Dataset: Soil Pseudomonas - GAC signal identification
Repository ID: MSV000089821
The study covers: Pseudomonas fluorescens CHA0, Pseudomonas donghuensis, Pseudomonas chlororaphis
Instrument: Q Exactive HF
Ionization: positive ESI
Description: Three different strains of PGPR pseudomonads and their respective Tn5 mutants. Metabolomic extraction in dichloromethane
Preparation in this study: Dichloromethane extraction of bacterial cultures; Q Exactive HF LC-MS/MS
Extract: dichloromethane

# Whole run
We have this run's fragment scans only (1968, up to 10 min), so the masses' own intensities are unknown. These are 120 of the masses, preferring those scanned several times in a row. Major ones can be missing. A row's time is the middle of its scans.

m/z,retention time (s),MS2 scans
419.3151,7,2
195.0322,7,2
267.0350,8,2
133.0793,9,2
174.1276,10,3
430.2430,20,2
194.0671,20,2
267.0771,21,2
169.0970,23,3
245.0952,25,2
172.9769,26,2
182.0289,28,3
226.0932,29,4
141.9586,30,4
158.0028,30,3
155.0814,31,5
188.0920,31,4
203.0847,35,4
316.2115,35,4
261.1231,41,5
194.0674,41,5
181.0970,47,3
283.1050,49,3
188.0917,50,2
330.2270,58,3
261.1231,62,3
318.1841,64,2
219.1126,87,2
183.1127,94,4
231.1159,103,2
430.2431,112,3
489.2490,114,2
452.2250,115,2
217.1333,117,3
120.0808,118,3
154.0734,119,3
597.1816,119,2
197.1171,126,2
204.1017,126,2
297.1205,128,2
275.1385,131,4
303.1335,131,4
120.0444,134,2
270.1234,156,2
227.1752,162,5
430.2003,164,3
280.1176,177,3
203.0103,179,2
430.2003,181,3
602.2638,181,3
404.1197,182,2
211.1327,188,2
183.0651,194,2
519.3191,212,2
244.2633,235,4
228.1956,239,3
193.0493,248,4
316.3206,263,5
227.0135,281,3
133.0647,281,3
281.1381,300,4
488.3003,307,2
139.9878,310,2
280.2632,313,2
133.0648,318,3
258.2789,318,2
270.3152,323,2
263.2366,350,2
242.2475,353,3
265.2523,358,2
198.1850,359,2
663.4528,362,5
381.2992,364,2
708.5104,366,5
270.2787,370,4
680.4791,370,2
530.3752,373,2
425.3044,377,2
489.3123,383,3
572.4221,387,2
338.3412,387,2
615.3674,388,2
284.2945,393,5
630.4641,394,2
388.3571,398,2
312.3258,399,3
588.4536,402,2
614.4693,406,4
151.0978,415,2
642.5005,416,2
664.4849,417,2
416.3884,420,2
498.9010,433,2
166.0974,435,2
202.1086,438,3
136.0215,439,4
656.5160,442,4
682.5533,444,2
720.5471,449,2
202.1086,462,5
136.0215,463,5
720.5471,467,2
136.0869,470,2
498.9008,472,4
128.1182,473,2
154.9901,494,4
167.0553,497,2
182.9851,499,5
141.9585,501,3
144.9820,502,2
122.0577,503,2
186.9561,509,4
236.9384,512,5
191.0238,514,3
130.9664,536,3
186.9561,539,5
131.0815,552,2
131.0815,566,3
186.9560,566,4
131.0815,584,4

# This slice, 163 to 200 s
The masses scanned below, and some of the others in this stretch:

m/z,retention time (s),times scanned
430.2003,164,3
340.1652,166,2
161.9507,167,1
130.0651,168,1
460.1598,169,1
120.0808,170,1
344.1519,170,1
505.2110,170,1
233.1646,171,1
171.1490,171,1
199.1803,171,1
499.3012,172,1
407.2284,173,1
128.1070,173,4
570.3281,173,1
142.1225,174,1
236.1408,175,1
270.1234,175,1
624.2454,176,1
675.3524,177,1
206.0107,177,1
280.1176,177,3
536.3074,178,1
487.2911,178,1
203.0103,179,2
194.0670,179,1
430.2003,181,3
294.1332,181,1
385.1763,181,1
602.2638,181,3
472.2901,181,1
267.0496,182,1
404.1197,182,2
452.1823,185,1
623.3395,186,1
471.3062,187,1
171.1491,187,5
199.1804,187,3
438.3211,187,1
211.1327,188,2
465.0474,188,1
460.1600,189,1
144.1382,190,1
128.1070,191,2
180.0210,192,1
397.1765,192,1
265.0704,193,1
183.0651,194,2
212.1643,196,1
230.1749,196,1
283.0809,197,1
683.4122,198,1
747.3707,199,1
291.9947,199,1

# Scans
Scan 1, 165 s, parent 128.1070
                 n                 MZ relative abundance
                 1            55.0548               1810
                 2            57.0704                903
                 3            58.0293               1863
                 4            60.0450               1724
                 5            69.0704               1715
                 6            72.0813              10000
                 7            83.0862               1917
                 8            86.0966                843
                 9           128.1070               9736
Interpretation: Ion formula C7H14NO+; adduct and structure open. Confidence 0.97.
Fragment ions:
55.0548 = C4H7+ loss of C3H7NO
57.0704 = C4H9+ loss of C3H5NO
58.0293 = C2H4NO+ loss of C5H10
60.0450 = C2H6NO+ loss of C5H8
69.0704 = C5H9+ loss of C2H5NO
72.0813 = C4H10N+ loss of C3H4O
83.0862 = C6H11+ loss of CH3NO
86.0966 = C5H12N+ loss of C2H2O
128.1070 = C7H14NO+ (precursor)

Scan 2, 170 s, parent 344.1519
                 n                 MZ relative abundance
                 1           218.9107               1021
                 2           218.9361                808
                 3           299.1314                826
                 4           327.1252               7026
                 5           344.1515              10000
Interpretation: Ion formula C19H23ClN3O+; adduct and structure open. Confidence 0.92.
Fragment ions:
299.1314 = C18H20ClN2+ loss of CH3NO
327.1252 = C19H20ClN2O+ loss of NH3
344.1515 = C19H23ClN3O+ (precursor)
Ranked candidates for C19H22ClN3O [M+H]+:
COc1cccc(-c2[nH]c3c(C)c(Cl)ccc3c2CCCCN)n1 (0.06)
CC1CCCCC(N)c2cc(ccn2)-c2ccc(Cl)cc2NC1=O (0.04)
other (0.90)

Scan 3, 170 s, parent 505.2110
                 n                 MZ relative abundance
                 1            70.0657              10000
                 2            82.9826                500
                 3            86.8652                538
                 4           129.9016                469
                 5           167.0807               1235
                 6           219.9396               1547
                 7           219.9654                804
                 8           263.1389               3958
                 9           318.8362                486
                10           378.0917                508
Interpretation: By mass alone: 70.0657 C4H8N+. Possible markers: 70.0657 (proline immonium).

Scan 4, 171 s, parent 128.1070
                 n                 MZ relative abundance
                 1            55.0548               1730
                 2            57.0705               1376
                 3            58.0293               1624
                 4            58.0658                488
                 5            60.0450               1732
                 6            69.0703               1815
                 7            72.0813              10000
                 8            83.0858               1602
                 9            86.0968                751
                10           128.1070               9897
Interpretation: Ion formula C7H14NO+; adduct and structure open. Confidence 0.97.
Fragment ions:
55.0548 = C4H7+ loss of C3H7NO
57.0705 = C4H9+ loss of C3H5NO
58.0293 = C2H4NO+ loss of C5H10
58.0658 = C3H8N+ loss of C4H6O
60.0450 = C2H6NO+ loss of C5H8
69.0703 = C5H9+ loss of C2H5NO
72.0813 = C4H10N+ loss of C3H4O
83.0858 = C6H11+ loss of CH3NO
86.0968 = C5H12N+ loss of C2H2O
128.1070 = C7H14NO+ (precursor)

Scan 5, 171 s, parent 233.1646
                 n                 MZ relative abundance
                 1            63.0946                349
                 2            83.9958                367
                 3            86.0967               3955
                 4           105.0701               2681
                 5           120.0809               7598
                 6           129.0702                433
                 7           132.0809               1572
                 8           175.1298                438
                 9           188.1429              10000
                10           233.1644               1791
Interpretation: Ion formula C14H21N2O+; adduct and structure open. Confidence 0.99. Likely class: Carboxylic acids and derivatives.
Fragment ions:
86.0967 = C5H12N+ loss of C9H9NO
105.0701 = C8H9+ loss of C6H12N2O
120.0809 = C8H10N+ loss of C6H11NO
129.0702 = C10H9+ loss of C4H12N2O
132.0809 = C9H10N+ loss of C5H11NO
188.1429 = C13H18N+ loss of CH3NO
233.1644 = C14H21N2O+ (precursor)

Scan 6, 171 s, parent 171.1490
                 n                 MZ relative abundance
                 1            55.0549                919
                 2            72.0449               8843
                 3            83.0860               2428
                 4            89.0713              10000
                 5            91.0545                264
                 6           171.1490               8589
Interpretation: C9H19N2O+; most likely C9H18N2O as [M+H]+. No structure assigned. Confidence 0.91.
Fragment ions:
55.0549 = C4H7+ loss of C5H12N2O
72.0449 = C3H6NO+ loss of C6H13N
83.0860 = C6H11+ loss of C3H8N2O
89.0713 = C3H9N2O+ loss of C6H10
171.1490 = C9H19N2O+ (precursor)
Ranked candidates for C9H18N2O [M+H]+:
3-Cyclohexyl-1,1-dimethylurea, CN(C)C(=O)NC1CCCCC1 (0.28)
other (0.72)

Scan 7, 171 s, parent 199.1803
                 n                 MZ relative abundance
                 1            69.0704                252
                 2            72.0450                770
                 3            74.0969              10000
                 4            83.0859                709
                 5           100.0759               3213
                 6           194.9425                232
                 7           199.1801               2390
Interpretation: Ion formula C11H23N2O+; adduct and structure open. Confidence 1.00. Likely class: Organic carbonic acids and derivatives. Possibly formed in the source.
Fragment ions:
72.0450 = C3H6NO+ loss of C8H17N
74.0969 = C4H12N+ loss of C7H11NO
83.0859 = C6H11+ loss of C5H12N2O
100.0759 = C5H10NO+ loss of C6H13N
199.1801 = C11H23N2O+ (precursor)

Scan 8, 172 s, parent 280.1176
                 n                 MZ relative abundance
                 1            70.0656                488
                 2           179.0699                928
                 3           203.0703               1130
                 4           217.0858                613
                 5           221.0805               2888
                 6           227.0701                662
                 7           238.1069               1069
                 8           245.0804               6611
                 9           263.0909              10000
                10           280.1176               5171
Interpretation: Ion formula C14H18NO5+; adduct and structure open. Confidence 1.00.
Fragment ions:
70.0656 = C4H8N+
179.0699 = C10H11O3+ loss of C4H7NO2
203.0703 = C12H11O3+ loss of C2H7NO2
217.0858 = C13H13O3+ loss of CH5NO2
221.0805 = C12H13O4+ loss of C2H5NO
227.0701 = C14H11O3+ loss of 2 H2O + NH3
238.1069 = C12H16NO4+ loss of C2H2O
245.0804 = C14H13O4+ loss of H2O + NH3
263.0909 = C14H15O5+ loss of NH3
280.1176 = C14H18NO5+ (precursor)

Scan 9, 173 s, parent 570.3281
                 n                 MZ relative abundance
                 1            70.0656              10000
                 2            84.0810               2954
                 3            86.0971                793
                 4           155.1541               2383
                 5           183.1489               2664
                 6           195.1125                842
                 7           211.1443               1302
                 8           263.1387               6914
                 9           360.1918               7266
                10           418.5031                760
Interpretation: C30H44N5O6+; most likely C30H43N5O6 as [M+H]+. No structure assigned. Confidence 0.98. Likely class: Polypeptides.
Fragment ions:
70.0656 = C4H8N+
84.0810 = C5H10N+
86.0971 = C5H12N+
155.1541 = C9H19N2+
183.1489 = C10H19N2O+
195.1125 = C10H15N2O2+
211.1443 = C11H19N2O2+
263.1387 = C14H19N2O3+
360.1918 = C19H26N3O4+
Ranked candidates for C30H43N5O6 [M+H]+:
CC(C)CC(N)C(=O)N1CCCC1C(=O)N1CCCC1C(=O)N1CCCC1C(=O)NC(Cc1ccccc1)C(=O)O (0.24)
CCC(C)C(NC(=O)C1CCCN1)C(=O)N1CCCC1C(=O)N1CCCC1C(=O)NC(Cc1ccccc1)C(=O)O (in silico) (0.05)
CCC(C)C(N)C(=O)N1CCCC1C(=O)N1CCCC1C(=O)N1CCCC1C(=O)NC(Cc1ccccc1)C(=O)O (in silico) (0.03)
other (0.68)

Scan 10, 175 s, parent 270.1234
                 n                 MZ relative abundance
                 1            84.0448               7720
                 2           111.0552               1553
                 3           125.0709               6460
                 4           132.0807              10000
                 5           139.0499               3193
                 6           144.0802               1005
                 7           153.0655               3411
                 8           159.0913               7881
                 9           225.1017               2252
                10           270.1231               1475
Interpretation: Ion formula C15H16N3O2+; adduct and structure open. Confidence 0.98.
Fragment ions:
84.0448 = C4H6NO+ loss of C11H10N2O
111.0552 = C5H7N2O+ loss of C10H9NO
125.0709 = C6H9N2O+ loss of C9H7NO
132.0807 = C9H10N+ loss of C6H6N2O2
139.0499 = C6H7N2O2+ loss of C9H9N
144.0802 = C10H10N+ loss of C5H6N2O2
153.0655 = C7H9N2O2+ loss of C8H7N
159.0913 = C10H11N2+ loss of C5H5NO2
225.1017 = C14H13N2O+ loss of CH3NO
270.1231 = C15H16N3O2+ (precursor)

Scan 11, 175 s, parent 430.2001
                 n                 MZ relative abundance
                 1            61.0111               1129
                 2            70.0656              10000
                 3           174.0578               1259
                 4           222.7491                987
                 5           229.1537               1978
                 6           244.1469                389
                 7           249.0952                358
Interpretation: C19H32N3O6S+; most likely C19H31N3O6S as [M+H]+. No structure assigned. Confidence 0.96.
Fragment ions:
61.0111 = C2H5S+
70.0656 = C4H8N+
174.0578 = C7H12NO2S+

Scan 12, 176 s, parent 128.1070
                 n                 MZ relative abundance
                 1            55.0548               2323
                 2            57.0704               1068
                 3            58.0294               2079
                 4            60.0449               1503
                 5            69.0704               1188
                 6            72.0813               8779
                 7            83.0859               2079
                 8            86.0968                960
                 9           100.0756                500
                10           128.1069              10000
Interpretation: Ion formula C7H14NO+; adduct and structure open. Confidence 0.97.
Fragment ions:
55.0548 = C4H7+ loss of C3H7NO
57.0704 = C4H9+ loss of C3H5NO
58.0294 = C2H4NO+ loss of C5H10
60.0449 = C2H6NO+ loss of C5H8
69.0704 = C5H9+ loss of C2H5NO
72.0813 = C4H10N+ loss of C3H4O
83.0859 = C6H11+ loss of CH3NO
86.0968 = C5H12N+ loss of C2H2O
100.0756 = C5H10NO+ loss of C2H4
128.1069 = C7H14NO+ (precursor)

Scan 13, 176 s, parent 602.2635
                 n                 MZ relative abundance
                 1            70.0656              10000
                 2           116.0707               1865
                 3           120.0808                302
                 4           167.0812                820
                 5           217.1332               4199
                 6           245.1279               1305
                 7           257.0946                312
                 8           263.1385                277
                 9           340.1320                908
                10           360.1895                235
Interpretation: C29H40N5O7S+; most likely C29H39N5O7S as [M+H]+. No structure assigned. Confidence 0.99. Likely class: Polypeptides.
Fragment ions:
70.0656 = C4H8N+
116.0707 = C5H10NO2+
167.0812 = C8H11N2O2+
217.1332 = C13H17N2O+
245.1279 = C14H17N2O2+
340.1320 = C15H22N3O4S+
Ranked candidates for C29H39N5O7S [M+H]+:
CSCCC(NC(=O)C1CCC(=O)N1)C(=O)N1CCCC1C(=O)NC(Cc1ccccc1)C(=O)N1CCCC1C(=O)O (in silico) (0.21)
other (0.79)

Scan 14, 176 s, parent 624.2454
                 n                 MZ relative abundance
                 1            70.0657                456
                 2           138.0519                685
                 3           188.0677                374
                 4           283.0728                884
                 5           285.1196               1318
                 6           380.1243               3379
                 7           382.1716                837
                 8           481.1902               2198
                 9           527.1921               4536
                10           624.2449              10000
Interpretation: C29H39N5NaO7S+; most likely C29H39N5O7S as [M+Na]+. No structure assigned. Confidence 0.99.
Fragment ions:
70.0657 = C4H8N+
188.0677 = C9H11NNaO2+
285.1196 = C11H17N4O5+
382.1716 = C16H24N5O6+
481.1902 = C25H29N4O4S+ loss of C4H10NNaO3
624.2449 = C29H39N5NaO7S+ (precursor)
Ranked candidates for C29H39N5O7S [M+Na]+:
CSCCC(NC(=O)C1CCC(=O)N1)C(=O)N1CCCC1C(=O)NC(Cc1ccccc1)C(=O)N1CCCC1C(=O)O (in silico) (0.18)
other (0.82)

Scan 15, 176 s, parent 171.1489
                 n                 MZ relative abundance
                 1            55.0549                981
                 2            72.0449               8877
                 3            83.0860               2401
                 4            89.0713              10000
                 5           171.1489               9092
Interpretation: C9H19N2O+; most likely C9H18N2O as [M+H]+. No structure assigned. Confidence 0.91.
Fragment ions:
55.0549 = C4H7+ loss of C5H12N2O
72.0449 = C3H6NO+ loss of C6H13N
83.0860 = C6H11+ loss of C3H8N2O
89.0713 = C3H9N2O+ loss of C6H10
171.1489 = C9H19N2O+ (precursor)
Ranked candidates for C9H18N2O [M+H]+:
3-Cyclohexyl-1,1-dimethylurea, CN(C)C(=O)NC1CCCCC1 (0.28)
other (0.72)

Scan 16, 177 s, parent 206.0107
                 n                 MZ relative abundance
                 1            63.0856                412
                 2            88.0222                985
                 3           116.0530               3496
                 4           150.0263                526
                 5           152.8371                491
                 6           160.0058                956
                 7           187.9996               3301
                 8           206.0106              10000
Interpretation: Precursor loses H2O to 187.9996, CH2O2 to 160.0058.

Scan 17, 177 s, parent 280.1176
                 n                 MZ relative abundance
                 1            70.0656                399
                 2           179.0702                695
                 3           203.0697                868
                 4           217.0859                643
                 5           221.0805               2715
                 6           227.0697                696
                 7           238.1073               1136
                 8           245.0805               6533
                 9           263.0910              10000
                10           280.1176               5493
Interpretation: Ion formula C14H18NO5+; adduct and structure open. Confidence 1.00.
Fragment ions:
179.0702 = C10H11O3+ loss of C4H7NO2
203.0697 = C12H11O3+ loss of C2H7NO2
217.0859 = C13H13O3+ loss of CH5NO2
221.0805 = C12H13O4+ loss of C2H5NO
227.0697 = C14H11O3+ loss of 2 H2O + NH3
238.1073 = C12H16NO4+ loss of C2H2O
245.0805 = C14H13O4+ loss of H2O + NH3
263.0910 = C14H15O5+ loss of NH3
280.1176 = C14H18NO5+ (precursor)

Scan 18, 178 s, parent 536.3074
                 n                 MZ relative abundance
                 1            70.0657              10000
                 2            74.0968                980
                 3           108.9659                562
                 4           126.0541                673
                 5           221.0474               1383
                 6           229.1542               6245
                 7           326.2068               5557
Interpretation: C26H42N5O7+; most likely C26H41N5O7 as [M+H]+. No structure assigned. Confidence 0.98. Likely class: Polypeptides.
Fragment ions:
70.0657 = C4H8N+
74.0968 = C4H12N+
229.1542 = C11H21N2O3+
326.2068 = C16H28N3O4+
Ranked candidates for C26H41N5O7 [M+H]+:
CC(C)CC(NC(=O)C1CCCN1C(=O)C1CCCN1C(=O)C(NC(=O)C1CCC(=O)N1)C(C)C)C(=O)O (in silico) (0.08)
CCC(C)C(NC(=O)C1CCCN1C(=O)C1CCCN1C(=O)C(NC(=O)C1CCC(=O)N1)C(C)C)C(=O)O (in silico) (0.05)
other (0.87)

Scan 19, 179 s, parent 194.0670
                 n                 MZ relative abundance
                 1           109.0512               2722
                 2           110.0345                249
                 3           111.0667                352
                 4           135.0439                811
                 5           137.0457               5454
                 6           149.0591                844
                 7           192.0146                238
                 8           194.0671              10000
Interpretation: [M+H]+ of C7H7N5O2; best candidate, uncertain: Toxoflavin, Cn1ncnc2c(=O)n(C)c(=O)nc1-2. Confidence 0.55. Likely class: Diazines.
Fragment ions:
109.0512 = C4H5N4+ loss of C3H3NO2
110.0345 = C4H4N3O+ loss of C3H4N2O
111.0667 = C4H7N4+ loss of C3HNO2
137.0457 = C5H5N4O+ loss of C2H3NO
194.0671 = C7H8N5O2+ (precursor)
Ranked candidates for C7H7N5O2 [M+H]+:
Toxoflavin, Cn1ncnc2c(=O)n(C)c(=O)nc1-2 (0.55)
Fervenulin, Cn1c(=O)c2ncnnc2n(C)c1=O (0.14)
3,6-dimethyl-4aH-pyrimido[5,4-e][1,2,4]triazine-5,7-dione, CC1=NC2C(=O)N(C)C(=O)N=C2N=N1 (0.06)
CN1C(=O)C(=N)C(=NC#N)N(C)C1=O (0.03)
other (0.22)

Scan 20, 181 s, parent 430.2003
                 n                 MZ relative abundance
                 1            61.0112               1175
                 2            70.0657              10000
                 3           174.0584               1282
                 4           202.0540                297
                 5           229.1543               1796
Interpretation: C19H32N3O6S+; most likely C19H31N3O6S as [M+H]+. No structure assigned. Confidence 0.97.
Fragment ions:
61.0112 = C2H5S+
70.0657 = C4H8N+
174.0584 = C7H12NO2S+
229.1543 = C11H21N2O3+

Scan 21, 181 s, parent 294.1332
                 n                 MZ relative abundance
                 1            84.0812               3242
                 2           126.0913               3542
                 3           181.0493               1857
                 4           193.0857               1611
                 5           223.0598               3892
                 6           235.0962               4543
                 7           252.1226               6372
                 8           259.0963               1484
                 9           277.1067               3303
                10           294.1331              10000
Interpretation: Ion formula C15H20NO5+; adduct and structure open. Confidence 1.00.
Fragment ions:
84.0812 = C5H10N+
126.0913 = C7H12NO+ loss of C8H8O4
181.0493 = C9H9O4+ loss of C6H11NO
193.0857 = C11H13O3+ loss of C4H7NO2
223.0598 = C11H11O5+ loss of C4H9N
235.0962 = C13H15O4+ loss of C2H5NO
252.1226 = C13H18NO4+ loss of C2H2O
259.0963 = C15H15O4+ loss of H2O + NH3
277.1067 = C15H17O5+ loss of NH3
294.1331 = C15H20NO5+ (precursor)

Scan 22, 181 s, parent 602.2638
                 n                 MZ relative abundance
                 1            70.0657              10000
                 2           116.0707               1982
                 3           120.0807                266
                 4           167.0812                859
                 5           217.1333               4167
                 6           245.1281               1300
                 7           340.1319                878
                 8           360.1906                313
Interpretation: C29H40N5O7S+; most likely C29H39N5O7S as [M+H]+. No structure assigned. Confidence 0.99. Likely class: Polypeptides.
Fragment ions:
70.0657 = C4H8N+
116.0707 = C5H10NO2+
167.0812 = C8H11N2O2+
217.1333 = C13H17N2O+
245.1281 = C14H17N2O2+
340.1319 = C15H22N3O4S+
Ranked candidates for C29H39N5O7S [M+H]+:
CSCCC(NC(=O)C1CCC(=O)N1)C(=O)N1CCCC1C(=O)NC(Cc1ccccc1)C(=O)N1CCCC1C(=O)O (in silico) (0.21)
other (0.79)

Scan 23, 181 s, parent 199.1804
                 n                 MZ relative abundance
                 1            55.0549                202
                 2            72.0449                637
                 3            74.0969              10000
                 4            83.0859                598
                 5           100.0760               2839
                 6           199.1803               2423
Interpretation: C11H23N2O+; most likely C11H22N2O as [M+H]+. No structure assigned. Confidence 0.96. Likely class: Organic carbonic acids and derivatives.
Fragment ions:
72.0449 = C3H6NO+ loss of C8H17N
74.0969 = C4H12N+ loss of C7H11NO
83.0859 = C6H11+ loss of C5H12N2O
100.0760 = C5H10NO+ loss of C6H13N
199.1803 = C11H23N2O+ (precursor)
Ranked candidates for C11H22N2O [M+H]+:
3-cyclohexyl-1,1-diethylurea, CCN(CC)C(=O)NC1CCCCC1 (0.20)
other (0.80)

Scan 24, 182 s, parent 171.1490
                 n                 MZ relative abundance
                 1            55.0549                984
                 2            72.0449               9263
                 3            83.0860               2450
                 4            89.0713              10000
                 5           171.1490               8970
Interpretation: C9H19N2O+; most likely C9H18N2O as [M+H]+. No structure assigned. Confidence 0.91.
Fragment ions:
55.0549 = C4H7+ loss of C5H12N2O
72.0449 = C3H6NO+ loss of C6H13N
83.0860 = C6H11+ loss of C3H8N2O
89.0713 = C3H9N2O+ loss of C6H10
171.1490 = C9H19N2O+ (precursor)
Ranked candidates for C9H18N2O [M+H]+:
3-Cyclohexyl-1,1-dimethylurea, CN(C)C(=O)NC1CCCCC1 (0.28)
other (0.72)

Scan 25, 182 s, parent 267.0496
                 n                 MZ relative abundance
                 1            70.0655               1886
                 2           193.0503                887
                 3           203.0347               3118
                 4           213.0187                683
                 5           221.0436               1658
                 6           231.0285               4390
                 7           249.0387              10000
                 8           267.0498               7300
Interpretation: Precursor loses H2O to 249.0387, 2 H2O to 231.0285, CH2O2 to 221.0436, CH2O2 + H2O to 203.0347.

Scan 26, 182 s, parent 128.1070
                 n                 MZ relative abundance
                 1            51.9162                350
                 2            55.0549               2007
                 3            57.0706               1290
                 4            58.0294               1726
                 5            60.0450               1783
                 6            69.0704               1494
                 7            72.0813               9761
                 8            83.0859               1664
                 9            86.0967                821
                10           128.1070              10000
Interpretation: Ion formula C7H14NO+; adduct and structure open. Confidence 0.97.
Fragment ions:
55.0549 = C4H7+ loss of C3H7NO
57.0706 = C4H9+ loss of C3H5NO
58.0294 = C2H4NO+ loss of C5H10
60.0450 = C2H6NO+ loss of C5H8
69.0704 = C5H9+ loss of C2H5NO
72.0813 = C4H10N+ loss of C3H4O
83.0859 = C6H11+ loss of CH3NO
86.0967 = C5H12N+ loss of C2H2O
128.1070 = C7H14NO+ (precursor)

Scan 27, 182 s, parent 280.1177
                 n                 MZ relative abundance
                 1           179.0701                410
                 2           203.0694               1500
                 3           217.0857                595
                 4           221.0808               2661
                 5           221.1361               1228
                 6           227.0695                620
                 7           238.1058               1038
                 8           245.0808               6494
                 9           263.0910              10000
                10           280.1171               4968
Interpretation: Ion formula C14H18NO5+; adduct and structure open. Confidence 1.00.
Fragment ions:
179.0701 = C10H11O3+ loss of C4H7NO2
203.0694 = C12H11O3+ loss of C2H7NO2
217.0857 = C13H13O3+ loss of CH5NO2
221.0808 = C12H13O4+ loss of C2H5NO
227.0695 = C14H11O3+ loss of 2 H2O + NH3
245.0808 = C14H13O4+ loss of H2O + NH3
263.0910 = C14H15O5+ loss of NH3
280.1171 = C14H18NO5+ (precursor)

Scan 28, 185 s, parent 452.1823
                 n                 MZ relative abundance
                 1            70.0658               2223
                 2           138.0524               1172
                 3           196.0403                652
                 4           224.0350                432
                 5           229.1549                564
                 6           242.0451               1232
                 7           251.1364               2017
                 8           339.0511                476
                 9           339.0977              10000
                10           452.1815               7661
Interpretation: Appears at about the same time as scan 11, and the two masses fit one molecule, C19H31N3O6S, as [M+H]+ there and [M+Na]+ here. So this ion is probably C19H31N3NaO6S+.
Fragment ions:
70.0658 = C4H8N+
138.0524 = C5H9NNaO2+
229.1549 = C11H21N2O3+
251.1364 = C11H20N2NaO3+
339.0977 = C13H20N2NaO5S+ loss of C6H11NO
452.1815 = C19H31N3NaO6S+ (precursor)

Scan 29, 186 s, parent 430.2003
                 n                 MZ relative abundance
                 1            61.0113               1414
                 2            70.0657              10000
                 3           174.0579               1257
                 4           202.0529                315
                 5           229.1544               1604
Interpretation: C19H32N3O6S+; most likely C19H31N3O6S as [M+H]+. No structure assigned. Confidence 0.97.
Fragment ions:
61.0113 = C2H5S+
70.0657 = C4H8N+
174.0579 = C7H12NO2S+
229.1544 = C11H21N2O3+

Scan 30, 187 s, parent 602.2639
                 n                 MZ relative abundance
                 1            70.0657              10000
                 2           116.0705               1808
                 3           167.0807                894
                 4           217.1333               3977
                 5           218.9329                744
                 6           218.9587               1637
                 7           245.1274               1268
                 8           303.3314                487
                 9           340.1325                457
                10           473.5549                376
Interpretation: C29H40N5O7S+; most likely C29H39N5O7S as [M+H]+. No structure assigned. Confidence 0.97. Likely class: Polypeptides.
Fragment ions:
70.0657 = C4H8N+
116.0705 = C5H10NO2+
167.0807 = C8H11N2O2+
217.1333 = C13H17N2O+
245.1274 = C12H15N5O+•
340.1325 = C15H22N3O4S+
Ranked candidates for C29H39N5O7S [M+H]+:
CSCCC(NC(=O)C1CCC(=O)N1)C(=O)N1CCCC1C(=O)NC(Cc1ccccc1)C(=O)N1CCCC1C(=O)O (in silico) (0.21)
other (0.79)

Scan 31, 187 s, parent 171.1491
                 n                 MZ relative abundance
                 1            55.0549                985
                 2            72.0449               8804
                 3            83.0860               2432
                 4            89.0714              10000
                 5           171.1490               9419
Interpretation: C9H19N2O+; most likely C9H18N2O as [M+H]+. No structure assigned. Confidence 0.91.
Fragment ions:
55.0549 = C4H7+ loss of C5H12N2O
72.0449 = C3H6NO+ loss of C6H13N
83.0860 = C6H11+ loss of C3H8N2O
89.0714 = C3H9N2O+ loss of C6H10
171.1490 = C9H19N2O+ (precursor)
Ranked candidates for C9H18N2O [M+H]+:
3-Cyclohexyl-1,1-dimethylurea, CN(C)C(=O)NC1CCCCC1 (0.28)
other (0.72)

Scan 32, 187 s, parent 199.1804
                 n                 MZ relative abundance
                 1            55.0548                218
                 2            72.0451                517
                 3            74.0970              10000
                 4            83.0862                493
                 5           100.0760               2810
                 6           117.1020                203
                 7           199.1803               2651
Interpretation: C11H23N2O+; most likely C11H22N2O as [M+H]+. No structure assigned. Confidence 0.96. Likely class: Organic carbonic acids and derivatives.
Fragment ions:
72.0451 = C3H6NO+ loss of C8H17N
74.0970 = C4H12N+ loss of C7H11NO
83.0862 = C6H11+ loss of C5H12N2O
100.0760 = C5H10NO+ loss of C6H13N
199.1803 = C11H23N2O+ (precursor)
Ranked candidates for C11H22N2O [M+H]+:
3-cyclohexyl-1,1-diethylurea, CCN(CC)C(=O)NC1CCCCC1 (0.20)
other (0.80)

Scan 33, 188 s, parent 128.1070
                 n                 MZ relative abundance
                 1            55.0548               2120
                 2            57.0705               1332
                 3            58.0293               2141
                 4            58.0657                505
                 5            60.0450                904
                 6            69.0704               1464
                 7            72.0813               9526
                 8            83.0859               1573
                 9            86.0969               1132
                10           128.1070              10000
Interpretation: Ion formula C7H14NO+; adduct and structure open. Confidence 0.97.
Fragment ions:
55.0548 = C4H7+ loss of C3H7NO
57.0705 = C4H9+ loss of C3H5NO
58.0293 = C2H4NO+ loss of C5H10
58.0657 = C3H8N+ loss of C4H6O
60.0450 = C2H6NO+ loss of C5H8
69.0704 = C5H9+ loss of C2H5NO
72.0813 = C4H10N+ loss of C3H4O
83.0859 = C6H11+ loss of CH3NO
86.0969 = C5H12N+ loss of C2H2O
128.1070 = C7H14NO+ (precursor)

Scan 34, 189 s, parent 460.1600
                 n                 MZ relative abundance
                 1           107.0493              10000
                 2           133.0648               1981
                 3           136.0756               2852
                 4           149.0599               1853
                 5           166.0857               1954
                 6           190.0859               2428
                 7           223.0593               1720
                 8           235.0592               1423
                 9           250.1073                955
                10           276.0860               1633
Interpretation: By mass alone: 136.0756 C8H10NO+, 107.0493 C7H7O+. Possible markers: 136.0756 (tyrosine immonium).

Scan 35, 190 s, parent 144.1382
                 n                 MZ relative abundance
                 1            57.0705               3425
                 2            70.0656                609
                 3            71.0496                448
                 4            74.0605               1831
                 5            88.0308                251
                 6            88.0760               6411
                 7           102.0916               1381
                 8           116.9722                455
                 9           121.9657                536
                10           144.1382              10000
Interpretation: C8H18NO+; most likely C8H17NO as [M+H]+. No structure assigned. Confidence 0.91.
Fragment ions:
57.0705 = C4H9+ loss of C4H9NO
70.0656 = C4H8N+ loss of C4H10O
71.0496 = C4H7O+ loss of C4H11N
74.0605 = C3H8NO+ loss of C5H10
88.0760 = C4H10NO+ loss of C4H8
102.0916 = C5H12NO+ loss of C3H6
144.1382 = C8H18NO+ (precursor)

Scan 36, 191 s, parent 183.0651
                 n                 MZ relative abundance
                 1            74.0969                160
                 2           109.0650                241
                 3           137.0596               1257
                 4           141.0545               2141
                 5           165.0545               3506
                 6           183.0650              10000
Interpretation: C9H11O4+; most likely C9H10O4 as [M+H]+. No structure assigned. Confidence 0.97. Likely class: Organooxygen compounds.
Fragment ions:
109.0650 = C7H9O+ loss of C2H2O3
137.0596 = C8H9O2+ loss of CH2O2
141.0545 = C7H9O3+ loss of C2H2O
165.0545 = C9H9O3+ loss of H2O
183.0650 = C9H11O4+ (precursor)
Ranked candidates for C9H10O4 [M+H]+:
4-O-Methylphloracetophenone, COc1cc(O)c(C(C)=O)c(O)c1 (0.37)
3-acetyl-4-hydroxy-5,6-dimethylpyran-2-one, CC(=O)c1c(O)c(C)c(C)oc1=O (0.11)
1-(2,3-dihydroxy-5-methoxyphenyl)ethanone, COc1cc(O)c(O)c(C(C)=O)c1 (0.07)
other (0.45)

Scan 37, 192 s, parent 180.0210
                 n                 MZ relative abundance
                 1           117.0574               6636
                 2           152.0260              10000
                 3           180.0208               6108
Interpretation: C9H7ClNO+; most likely C9H6ClNO as [M+H]+. No structure assigned. Confidence 0.94.
Fragment ions:
117.0574 = C8H7N+•
152.0260 = C8H7ClN+ loss of CO
180.0208 = C9H7ClNO+ (precursor)

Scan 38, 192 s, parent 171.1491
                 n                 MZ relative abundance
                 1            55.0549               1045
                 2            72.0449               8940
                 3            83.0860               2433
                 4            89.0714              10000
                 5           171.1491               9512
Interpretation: C9H19N2O+; most likely C9H18N2O as [M+H]+. No structure assigned. Confidence 0.91.
Fragment ions:
55.0549 = C4H7+ loss of C5H12N2O
72.0449 = C3H6NO+ loss of C6H13N
83.0860 = C6H11+ loss of C3H8N2O
89.0714 = C3H9N2O+ loss of C6H10
171.1491 = C9H19N2O+ (precursor)
Ranked candidates for C9H18N2O [M+H]+:
3-Cyclohexyl-1,1-dimethylurea, CN(C)C(=O)NC1CCCCC1 (0.28)
other (0.72)

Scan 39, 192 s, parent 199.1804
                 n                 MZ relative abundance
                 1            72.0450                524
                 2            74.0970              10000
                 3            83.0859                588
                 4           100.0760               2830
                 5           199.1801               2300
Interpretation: C11H23N2O+; most likely C11H22N2O as [M+H]+. No structure assigned. Confidence 0.96. Likely class: Organic carbonic acids and derivatives.
Fragment ions:
72.0450 = C3H6NO+ loss of C8H17N
74.0970 = C4H12N+ loss of C7H11NO
83.0859 = C6H11+ loss of C5H12N2O
100.0760 = C5H10NO+ loss of C6H13N
199.1801 = C11H23N2O+ (precursor)
Ranked candidates for C11H22N2O [M+H]+:
3-cyclohexyl-1,1-diethylurea, CCN(CC)C(=O)NC1CCCCC1 (0.20)
other (0.80)

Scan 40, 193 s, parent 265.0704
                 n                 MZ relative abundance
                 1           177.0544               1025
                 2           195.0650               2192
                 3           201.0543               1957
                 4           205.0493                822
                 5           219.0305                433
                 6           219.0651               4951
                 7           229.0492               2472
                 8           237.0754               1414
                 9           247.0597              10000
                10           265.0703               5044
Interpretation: Ion formula C13H13O6+; adduct and structure open. Confidence 1.00.
Fragment ions:
177.0544 = C10H9O3+ loss of C3H4O3
195.0650 = C10H11O4+ loss of C3H2O2
201.0543 = C12H9O3+ loss of CH2O2 + H2O
205.0493 = C11H9O4+ loss of C2H4O2
219.0651 = C12H11O4+ loss of CH2O2
229.0492 = C13H9O4+ loss of 2 H2O
237.0754 = C12H13O5+ loss of CO
247.0597 = C13H11O5+ loss of H2O
265.0703 = C13H13O6+ (precursor)

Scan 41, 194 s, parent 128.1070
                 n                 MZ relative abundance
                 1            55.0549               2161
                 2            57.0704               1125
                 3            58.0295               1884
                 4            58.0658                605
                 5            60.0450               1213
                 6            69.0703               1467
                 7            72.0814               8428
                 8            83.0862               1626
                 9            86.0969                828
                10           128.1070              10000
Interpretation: Ion formula C7H14NO+; adduct and structure open. Confidence 0.97.
Fragment ions:
55.0549 = C4H7+ loss of C3H7NO
57.0704 = C4H9+ loss of C3H5NO
58.0295 = C2H4NO+ loss of C5H10
58.0658 = C3H8N+ loss of C4H6O
60.0450 = C2H6NO+ loss of C5H8
69.0703 = C5H9+ loss of C2H5NO
72.0814 = C4H10N+ loss of C3H4O
83.0862 = C6H11+ loss of CH3NO
86.0969 = C5H12N+ loss of C2H2O
128.1070 = C7H14NO+ (precursor)

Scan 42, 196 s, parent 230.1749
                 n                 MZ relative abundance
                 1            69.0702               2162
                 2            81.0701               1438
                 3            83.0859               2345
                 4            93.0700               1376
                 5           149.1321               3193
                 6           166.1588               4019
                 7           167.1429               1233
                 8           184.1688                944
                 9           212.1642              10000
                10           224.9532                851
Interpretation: C12H24NO3+; most likely C12H23NO3 as [M+H]+. No structure assigned. Confidence 0.96. Likely class: Fatty Acyls.
Fragment ions:
69.0702 = C5H9+ loss of C7H15NO3
81.0701 = C6H9+ loss of C6H15NO3
83.0859 = C6H11+ loss of C6H13NO3
93.0700 = C7H9+
149.1321 = C11H17+
166.1588 = C11H20N+ loss of CH2O2 + H2O
167.1429 = C11H19O+ loss of CH5NO2
184.1688 = C11H22NO+ loss of CH2O2
212.1642 = C12H22NO2+ loss of H2O
Ranked candidates for C12H23NO3 [M+H]+:
12-amino-12-oxododecanoic acid, NC(=O)CCCCCCCCCCC(=O)O (in silico) (0.21)
other (0.79)

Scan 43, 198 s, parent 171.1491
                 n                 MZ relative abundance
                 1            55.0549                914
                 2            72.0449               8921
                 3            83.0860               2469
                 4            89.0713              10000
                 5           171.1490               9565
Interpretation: C9H19N2O+; most likely C9H18N2O as [M+H]+. No structure assigned. Confidence 0.91.
Fragment ions:
55.0549 = C4H7+ loss of C5H12N2O
72.0449 = C3H6NO+ loss of C6H13N
83.0860 = C6H11+ loss of C3H8N2O
89.0713 = C3H9N2O+ loss of C6H10
171.1490 = C9H19N2O+ (precursor)
Ranked candidates for C9H18N2O [M+H]+:
3-Cyclohexyl-1,1-dimethylurea, CN(C)C(=O)NC1CCCCC1 (0.28)
other (0.72)

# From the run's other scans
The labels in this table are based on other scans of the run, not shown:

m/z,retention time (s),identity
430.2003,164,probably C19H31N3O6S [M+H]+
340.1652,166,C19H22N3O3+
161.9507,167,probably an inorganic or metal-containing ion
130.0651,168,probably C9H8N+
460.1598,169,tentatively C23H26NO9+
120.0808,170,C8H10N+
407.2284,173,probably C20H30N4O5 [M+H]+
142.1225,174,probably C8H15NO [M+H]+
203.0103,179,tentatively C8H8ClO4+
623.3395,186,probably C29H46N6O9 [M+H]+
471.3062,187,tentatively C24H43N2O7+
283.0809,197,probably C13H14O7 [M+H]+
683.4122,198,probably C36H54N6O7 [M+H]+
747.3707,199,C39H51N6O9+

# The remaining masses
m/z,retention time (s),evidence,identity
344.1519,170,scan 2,C19H23ClN3O+
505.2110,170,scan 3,unknown
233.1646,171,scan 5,C14H21N2O+
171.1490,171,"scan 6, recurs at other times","probably C9H18N2O [M+H]+ (perhaps background, or a peak's tail)"
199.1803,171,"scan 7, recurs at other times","C11H23N2O+ (perhaps background, or a peak's tail)"
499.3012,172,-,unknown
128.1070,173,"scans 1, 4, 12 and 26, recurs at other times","C7H14NO+ (perhaps background, or a peak's tail)"
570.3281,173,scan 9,probably C30H43N5O6 [M+H]+
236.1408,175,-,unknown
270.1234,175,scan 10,C15H16N3O2+
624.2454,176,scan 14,probably C29H39N5O7S [M+Na]+
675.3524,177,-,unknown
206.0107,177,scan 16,unknown
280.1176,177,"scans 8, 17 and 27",C14H18NO5+
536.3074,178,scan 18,probably C26H41N5O7 [M+H]+
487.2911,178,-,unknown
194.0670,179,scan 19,"tentatively Toxoflavin, C7H7N5O2 [M+H]+"
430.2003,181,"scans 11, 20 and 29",probably C19H31N3O6S [M+H]+
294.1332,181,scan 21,C15H20NO5+
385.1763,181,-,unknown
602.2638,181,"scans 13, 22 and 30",probably C29H39N5O7S [M+H]+
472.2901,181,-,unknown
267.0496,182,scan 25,unknown
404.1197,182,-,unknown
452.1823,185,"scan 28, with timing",probably [M+Na]+ of the molecule that gives 430.2003 (C19H31N3O6S)
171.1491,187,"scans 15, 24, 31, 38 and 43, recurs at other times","probably C9H18N2O [M+H]+ (perhaps background, or a peak's tail)"
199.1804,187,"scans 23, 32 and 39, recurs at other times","probably C11H22N2O [M+H]+ (perhaps background, or a peak's tail)"
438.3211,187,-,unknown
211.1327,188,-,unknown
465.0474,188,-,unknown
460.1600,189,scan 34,unknown
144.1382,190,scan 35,probably C8H17NO [M+H]+
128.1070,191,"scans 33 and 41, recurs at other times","C7H14NO+ (perhaps background, or a peak's tail)"
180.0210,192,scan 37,probably C9H6ClNO [M+H]+
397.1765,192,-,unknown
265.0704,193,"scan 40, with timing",probably [M+H-H2O]+ of the molecule that gives 283.0809 (C13H14O7)
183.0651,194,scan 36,probably C9H10O4 [M+H]+
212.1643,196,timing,probably [M+H-H2O]+ of the molecule that gives 230.1749 (C12H23NO3)
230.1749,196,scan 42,probably C12H23NO3 [M+H]+
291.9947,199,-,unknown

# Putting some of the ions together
- At 181 s, 2 masses probably come from one molecule, C19H31N3O6S: 430.2003 [M+H]+ and 452.1823 [M+Na]+.
- At 196 s, 2 masses probably come from one molecule, C12H23NO3: 230.1749 [M+H]+ and 212.1643 [M+H-H2O]+.
- At 197 s, 2 masses probably come from one molecule, C13H14O7: 283.0809 [M+H]+ and 265.0704 [M+H-H2O]+.